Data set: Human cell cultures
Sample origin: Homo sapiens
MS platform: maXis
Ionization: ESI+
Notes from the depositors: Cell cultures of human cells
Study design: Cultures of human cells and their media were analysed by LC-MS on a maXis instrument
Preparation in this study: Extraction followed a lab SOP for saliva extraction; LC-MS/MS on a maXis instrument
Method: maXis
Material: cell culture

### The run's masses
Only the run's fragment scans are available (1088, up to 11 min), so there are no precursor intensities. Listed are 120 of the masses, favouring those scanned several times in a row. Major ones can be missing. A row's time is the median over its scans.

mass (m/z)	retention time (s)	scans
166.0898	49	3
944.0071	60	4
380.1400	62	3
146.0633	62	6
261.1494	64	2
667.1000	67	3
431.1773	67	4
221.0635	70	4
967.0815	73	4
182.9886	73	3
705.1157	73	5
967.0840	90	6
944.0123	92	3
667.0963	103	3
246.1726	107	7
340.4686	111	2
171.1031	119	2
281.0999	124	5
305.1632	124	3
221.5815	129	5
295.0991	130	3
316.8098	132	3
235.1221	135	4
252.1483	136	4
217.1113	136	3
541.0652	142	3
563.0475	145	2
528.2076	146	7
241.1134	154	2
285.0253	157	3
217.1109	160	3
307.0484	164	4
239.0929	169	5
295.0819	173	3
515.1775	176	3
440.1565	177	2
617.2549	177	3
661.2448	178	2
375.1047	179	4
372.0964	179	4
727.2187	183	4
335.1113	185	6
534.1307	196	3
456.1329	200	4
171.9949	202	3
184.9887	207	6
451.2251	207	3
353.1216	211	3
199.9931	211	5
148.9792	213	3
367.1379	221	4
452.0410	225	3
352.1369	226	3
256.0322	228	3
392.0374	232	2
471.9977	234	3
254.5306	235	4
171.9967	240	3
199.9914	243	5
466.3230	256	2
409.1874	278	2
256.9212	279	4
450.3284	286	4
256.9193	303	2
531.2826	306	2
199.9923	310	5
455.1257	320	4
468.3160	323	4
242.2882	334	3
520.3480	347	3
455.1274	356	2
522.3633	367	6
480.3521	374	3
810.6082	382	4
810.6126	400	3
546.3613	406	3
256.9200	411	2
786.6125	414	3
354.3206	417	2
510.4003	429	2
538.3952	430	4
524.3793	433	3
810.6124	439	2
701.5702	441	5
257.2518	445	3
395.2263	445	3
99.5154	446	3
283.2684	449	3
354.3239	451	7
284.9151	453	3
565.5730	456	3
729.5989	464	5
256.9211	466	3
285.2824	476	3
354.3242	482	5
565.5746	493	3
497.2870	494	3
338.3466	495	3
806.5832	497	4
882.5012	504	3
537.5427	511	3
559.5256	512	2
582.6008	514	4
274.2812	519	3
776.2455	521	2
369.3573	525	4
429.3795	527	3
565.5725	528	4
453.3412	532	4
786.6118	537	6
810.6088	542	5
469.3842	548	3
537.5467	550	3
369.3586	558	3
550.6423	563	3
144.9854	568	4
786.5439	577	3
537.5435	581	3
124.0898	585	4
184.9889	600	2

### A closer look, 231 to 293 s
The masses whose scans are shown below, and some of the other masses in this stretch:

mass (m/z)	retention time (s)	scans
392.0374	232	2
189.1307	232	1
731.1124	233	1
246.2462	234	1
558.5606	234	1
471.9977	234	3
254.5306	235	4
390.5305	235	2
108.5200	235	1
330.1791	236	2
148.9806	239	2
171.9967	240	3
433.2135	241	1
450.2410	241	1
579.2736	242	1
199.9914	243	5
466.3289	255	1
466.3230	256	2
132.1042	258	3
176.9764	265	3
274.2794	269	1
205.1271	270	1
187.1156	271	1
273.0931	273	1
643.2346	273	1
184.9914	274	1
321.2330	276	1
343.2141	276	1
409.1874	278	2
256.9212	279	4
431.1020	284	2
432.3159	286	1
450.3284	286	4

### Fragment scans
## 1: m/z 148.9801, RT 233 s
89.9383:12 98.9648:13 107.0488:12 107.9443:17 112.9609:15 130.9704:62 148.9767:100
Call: Likely inorganic or metal-containing ion. A better scan would help confirm this.

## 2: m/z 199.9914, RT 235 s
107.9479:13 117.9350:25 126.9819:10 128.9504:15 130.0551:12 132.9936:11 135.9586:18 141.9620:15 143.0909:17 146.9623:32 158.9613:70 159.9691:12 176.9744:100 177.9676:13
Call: Likely inorganic or metal-containing ion.

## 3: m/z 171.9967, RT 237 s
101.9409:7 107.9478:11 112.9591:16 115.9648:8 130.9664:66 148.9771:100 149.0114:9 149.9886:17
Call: Likely inorganic or metal-containing ion. A better scan would help confirm this.

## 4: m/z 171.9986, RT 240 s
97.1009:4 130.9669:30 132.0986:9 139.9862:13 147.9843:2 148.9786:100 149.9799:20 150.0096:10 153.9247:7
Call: Likely inorganic or metal-containing ion. A better scan would help confirm this.

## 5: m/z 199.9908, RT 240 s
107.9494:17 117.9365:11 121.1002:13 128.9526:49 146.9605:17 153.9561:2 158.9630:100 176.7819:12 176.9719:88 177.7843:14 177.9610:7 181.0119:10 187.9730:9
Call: Likely inorganic or metal-containing ion.

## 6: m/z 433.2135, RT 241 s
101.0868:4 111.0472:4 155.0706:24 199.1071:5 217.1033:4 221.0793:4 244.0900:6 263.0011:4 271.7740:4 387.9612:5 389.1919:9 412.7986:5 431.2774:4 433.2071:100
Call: Tentative composition C20H33O10+. A better scan would help confirm this.

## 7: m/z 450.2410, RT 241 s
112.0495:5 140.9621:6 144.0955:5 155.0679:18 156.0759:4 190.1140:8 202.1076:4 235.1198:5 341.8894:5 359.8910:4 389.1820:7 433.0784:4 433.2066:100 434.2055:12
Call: [M+NH4]+ of C20H32O10; best candidate, uncertain: 1,4,7,14,17,20-hexaoxacyclohexacosane-8,13,21,26-tetrone, O=C1CCCCC(=O)OCCOCCOC(=O)CCCCC(=O)OCCOCCO1. A better scan would help confirm this.
Structure candidates for C20H32O10 [M+NH4]+, most likely first: 0.66 1,4,7,14,17,20-hexaoxacyclohexacosane-8,13,21,26-tetrone, O=C1CCCCC(=O)OCCOCCOC(=O)CCCCC(=O)OCCOCCO1; 0.34 something else
Peak assignments: 202.1076 C9H16NO4+; 235.1198 C10H19O6+; 389.1820 C18H29O9+ loss of C2H7NO; 433.2066 C20H33O10+ loss of NH3; 434.2055 C19H32NO10+ loss of CH4

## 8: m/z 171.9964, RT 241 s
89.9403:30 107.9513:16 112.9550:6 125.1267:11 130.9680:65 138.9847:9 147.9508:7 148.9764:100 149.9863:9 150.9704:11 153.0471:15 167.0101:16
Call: Likely inorganic or metal-containing ion.

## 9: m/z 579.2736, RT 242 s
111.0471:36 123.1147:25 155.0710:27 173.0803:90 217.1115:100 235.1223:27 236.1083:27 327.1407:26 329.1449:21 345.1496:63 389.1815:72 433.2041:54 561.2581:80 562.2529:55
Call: Tentative composition C26H43O14+. A better scan would help confirm this. Much of the strong signal is not assigned to this ion.

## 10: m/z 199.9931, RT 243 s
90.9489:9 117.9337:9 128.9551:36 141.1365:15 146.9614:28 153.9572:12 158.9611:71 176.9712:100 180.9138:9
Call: Likely inorganic or metal-containing ion.

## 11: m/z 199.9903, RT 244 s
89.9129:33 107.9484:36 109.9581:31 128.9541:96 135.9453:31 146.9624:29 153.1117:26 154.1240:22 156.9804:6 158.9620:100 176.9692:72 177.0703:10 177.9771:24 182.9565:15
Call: Likely inorganic or metal-containing ion.

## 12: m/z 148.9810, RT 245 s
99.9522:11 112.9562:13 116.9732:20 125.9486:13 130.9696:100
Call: Likely inorganic or metal-containing ion.

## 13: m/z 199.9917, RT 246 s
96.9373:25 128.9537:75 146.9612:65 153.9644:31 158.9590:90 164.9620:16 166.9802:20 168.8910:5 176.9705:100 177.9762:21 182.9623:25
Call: Likely inorganic or metal-containing ion.

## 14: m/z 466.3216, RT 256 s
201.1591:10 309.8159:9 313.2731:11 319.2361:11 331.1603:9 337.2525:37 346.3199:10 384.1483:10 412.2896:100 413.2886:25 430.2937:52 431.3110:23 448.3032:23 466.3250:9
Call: Ion C26H44NO6+, likely [M+H]+ of C26H43NO6; structure open. Likely class: Steroids and steroid derivatives.
Peak assignments: 313.2731 C19H37O3+; 337.2525 C24H33O+; 412.2896 C26H38NO3+ loss of 3 H2O; 413.2886 C23H41O6+ loss of C3H3N; 430.2937 C26H40NO4+ loss of 2 H2O; 448.3032 C26H42NO5+ loss of H2O

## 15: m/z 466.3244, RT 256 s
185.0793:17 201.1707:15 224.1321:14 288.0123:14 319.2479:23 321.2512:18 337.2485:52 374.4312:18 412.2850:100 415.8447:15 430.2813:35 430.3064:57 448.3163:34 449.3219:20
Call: Composition C26H44NO6+; not identified further. A better scan would help confirm this.

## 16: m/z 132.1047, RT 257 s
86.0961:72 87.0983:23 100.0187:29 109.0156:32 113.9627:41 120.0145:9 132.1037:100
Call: Ion C6H14NO2+, likely [M+H]+ of C6H13NO2; structure open.

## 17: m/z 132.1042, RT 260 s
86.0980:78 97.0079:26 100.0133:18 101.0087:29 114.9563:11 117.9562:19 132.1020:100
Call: Tentative composition C6H14NO2+. A better scan would help confirm this.

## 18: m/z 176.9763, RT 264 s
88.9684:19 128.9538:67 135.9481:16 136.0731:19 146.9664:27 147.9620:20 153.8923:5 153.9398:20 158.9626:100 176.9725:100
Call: Likely inorganic or metal-containing ion.

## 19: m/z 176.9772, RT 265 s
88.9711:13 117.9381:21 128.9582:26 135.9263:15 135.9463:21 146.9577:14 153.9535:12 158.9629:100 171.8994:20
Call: Likely inorganic or metal-containing ion. A better scan would help confirm this.

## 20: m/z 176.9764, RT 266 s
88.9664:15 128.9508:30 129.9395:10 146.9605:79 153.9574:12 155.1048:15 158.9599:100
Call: Likely inorganic or metal-containing ion.

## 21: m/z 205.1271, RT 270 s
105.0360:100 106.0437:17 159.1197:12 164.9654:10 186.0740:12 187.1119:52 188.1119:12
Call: Tentative composition C10H21O2S+. A better scan would help confirm this.
Peak assignments: 105.0360 C4H9OS+; 159.1197 C9H19S+ loss of CH2O2

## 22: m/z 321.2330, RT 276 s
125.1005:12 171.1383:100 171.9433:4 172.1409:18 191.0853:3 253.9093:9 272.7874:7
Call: Ion C16H33O6+, likely [M+H]+ of C16H32O6; structure open. A better scan would help confirm this.
Structure candidates for C16H32O6 [M+H]+, most likely first: 0.26 2-[2-[2-(2-hydroxyethoxy)ethoxy]ethoxy]ethyl octanoate, CCCCCCCC(=O)OCCOCCOCCOCCO; 0.74 something else
Peak assignments: 171.1383 C10H19O2+

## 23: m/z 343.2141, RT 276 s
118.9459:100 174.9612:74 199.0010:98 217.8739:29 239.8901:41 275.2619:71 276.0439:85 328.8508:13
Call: Elutes with scan 22, and the two masses fit one molecule, C16H32O6, as [M+H]+ there and [M+Na]+ here. That would make the ion C16H32NaO6+.

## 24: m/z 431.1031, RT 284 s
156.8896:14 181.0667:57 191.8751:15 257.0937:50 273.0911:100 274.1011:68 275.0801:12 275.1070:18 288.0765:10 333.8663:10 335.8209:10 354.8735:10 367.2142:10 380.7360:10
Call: [M+H]+ of C25H18O5S; best candidate, uncertain: O=C1C=CC(=C(c2ccc(O)cc2)c2ccccc2S(=O)(=O)Oc2ccccc2)C=C1. A better scan would help confirm this.
Structure candidates for C25H18O5S [M+H]+, most likely first: 0.55 O=C1C=CC(=C(c2ccc(O)cc2)c2ccccc2S(=O)(=O)Oc2ccccc2)C=C1; 0.45 something else
Peak assignments: 181.0667 C13H9O+; 273.0911 C19H13O2+

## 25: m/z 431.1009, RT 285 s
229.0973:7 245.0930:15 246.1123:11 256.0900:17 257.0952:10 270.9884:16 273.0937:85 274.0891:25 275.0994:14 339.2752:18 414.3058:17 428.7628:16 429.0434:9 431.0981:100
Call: [M+H]+ of C25H18O5S; best candidate, uncertain: O=C1C=CC(=C(c2ccc(O)cc2)c2ccccc2S(=O)(=O)Oc2ccccc2)C=C1. A better scan would help confirm this.
Structure candidates for C25H18O5S [M+H]+, most likely first: 0.60 O=C1C=CC(=C(c2ccc(O)cc2)c2ccccc2S(=O)(=O)Oc2ccccc2)C=C1; 0.40 something else
Peak assignments: 257.0952 C19H13O+; 431.0981 C25H19O5S+ precursor

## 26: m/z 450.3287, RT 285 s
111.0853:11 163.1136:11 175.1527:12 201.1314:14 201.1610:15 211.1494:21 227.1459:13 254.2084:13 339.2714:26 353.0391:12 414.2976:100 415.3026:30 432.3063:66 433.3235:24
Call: Ion C26H44NO5+, likely [M+H]+ of C26H43NO5; structure open.

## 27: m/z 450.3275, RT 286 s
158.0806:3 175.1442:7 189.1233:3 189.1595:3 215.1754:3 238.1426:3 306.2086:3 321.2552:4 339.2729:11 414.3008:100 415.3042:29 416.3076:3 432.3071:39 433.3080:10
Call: Ion C26H44NO5+, likely [M+H]+ of C26H43NO5; structure open. A better scan would help confirm this.
Structure candidates for C26H43NO5 [M+H]+, most likely first: 0.19 glycodeoxycholic acid, CC(CCC(=O)NCC(=O)O)C1CCC2C3CCC4CC(O)CCC4(C)C3CC(O)C12C; 0.81 something else
Peak assignments: 339.2729 C24H35O+; 414.3008 C26H40NO3+ loss of 2 H2O

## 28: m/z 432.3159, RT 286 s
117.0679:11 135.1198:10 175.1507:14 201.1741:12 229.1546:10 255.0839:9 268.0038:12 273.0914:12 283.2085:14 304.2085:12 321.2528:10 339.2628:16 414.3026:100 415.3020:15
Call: Appears at about the same time as scan 26, and together they fit one molecule, C26H43NO5, as [M+H]+ there and [M+H-H2O]+ here. The ion is then C26H42NO4+.
Peak assignments: 175.1507 C13H19+; 283.2085 C20H27O+; 414.3026 C26H40NO3+ loss of H2O

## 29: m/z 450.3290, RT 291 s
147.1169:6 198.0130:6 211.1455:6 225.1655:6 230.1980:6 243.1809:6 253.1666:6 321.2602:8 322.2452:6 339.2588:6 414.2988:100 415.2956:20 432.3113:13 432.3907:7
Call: Ion C26H44NO5+, likely [M+H]+ of C26H43NO5; structure open. Likely class: Steroids and steroid derivatives.
Peak assignments: 147.1169 C11H15+; 225.1655 C17H21+; 321.2602 C24H33+; 414.2988 C26H40NO3+ loss of 2 H2O; 432.3113 C26H42NO4+ loss of H2O

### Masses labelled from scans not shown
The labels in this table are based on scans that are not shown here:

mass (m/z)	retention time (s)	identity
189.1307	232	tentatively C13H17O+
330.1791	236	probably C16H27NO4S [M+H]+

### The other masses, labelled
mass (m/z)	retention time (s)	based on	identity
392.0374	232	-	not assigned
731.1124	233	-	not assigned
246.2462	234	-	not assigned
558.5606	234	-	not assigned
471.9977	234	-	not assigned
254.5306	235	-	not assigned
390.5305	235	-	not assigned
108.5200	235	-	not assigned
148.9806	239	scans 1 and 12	probably an inorganic or metal-containing ion
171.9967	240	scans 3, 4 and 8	probably an inorganic or metal-containing ion
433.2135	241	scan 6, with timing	probably [M+H]+ of the molecule that gives 450.2410 (C20H32O10), usually a lab contaminant
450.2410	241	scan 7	tentatively 1,4,7,14,17,20-hexaoxacyclohexacosane-8,13,21,26-tetrone, C20H32O10 [M+NH4]+, usually a lab contaminant
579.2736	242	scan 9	tentatively C26H43O14+ (the spectrum may be mixed)
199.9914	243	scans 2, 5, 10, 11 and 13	probably an inorganic or metal-containing ion
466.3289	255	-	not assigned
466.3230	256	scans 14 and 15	probably C26H43NO6 [M+H]+
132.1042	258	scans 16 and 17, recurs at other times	probably C6H13NO2 [M+H]+ (perhaps background, or a peak's tail)
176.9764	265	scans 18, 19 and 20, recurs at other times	probably an inorganic or metal-containing ion (perhaps background, or a peak's tail)
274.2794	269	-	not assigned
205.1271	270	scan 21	tentatively C10H21O2S+
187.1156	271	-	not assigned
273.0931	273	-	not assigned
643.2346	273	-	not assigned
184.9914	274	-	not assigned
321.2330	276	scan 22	probably C16H32O6 [M+H]+
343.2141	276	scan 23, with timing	probably [M+Na]+ of the molecule that gives 321.2330 (C16H32O6)
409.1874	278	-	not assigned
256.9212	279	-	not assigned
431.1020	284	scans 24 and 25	tentatively O=C1C=CC(=C(c2ccc(O)cc2)c2ccccc2S(=O)(=O)Oc2ccccc2)C=C1, C25H18O5S [M+H]+, usually a lab contaminant
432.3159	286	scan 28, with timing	probably [M+H-H2O]+ of the molecule that gives 450.3284 (C26H43NO5)
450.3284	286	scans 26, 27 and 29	probably C26H43NO5 [M+H]+

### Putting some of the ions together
- At 241 s, 2 masses probably come from one molecule, tentatively 1,4,7,14,17,20-hexaoxacyclohexacosane-8,13,21,26-tetrone (C20H32O10), usually a lab contaminant: 450.2410 [M+NH4]+ and 433.2135 [M+H]+.
- At 276 s, 2 masses probably come from one molecule, C16H32O6: 321.2330 [M+H]+ and 343.2141 [M+Na]+.
- At 286 s, 2 masses probably come from one molecule, C26H43NO5: 450.3284 [M+H]+ and 432.3159 [M+H-H2O]+.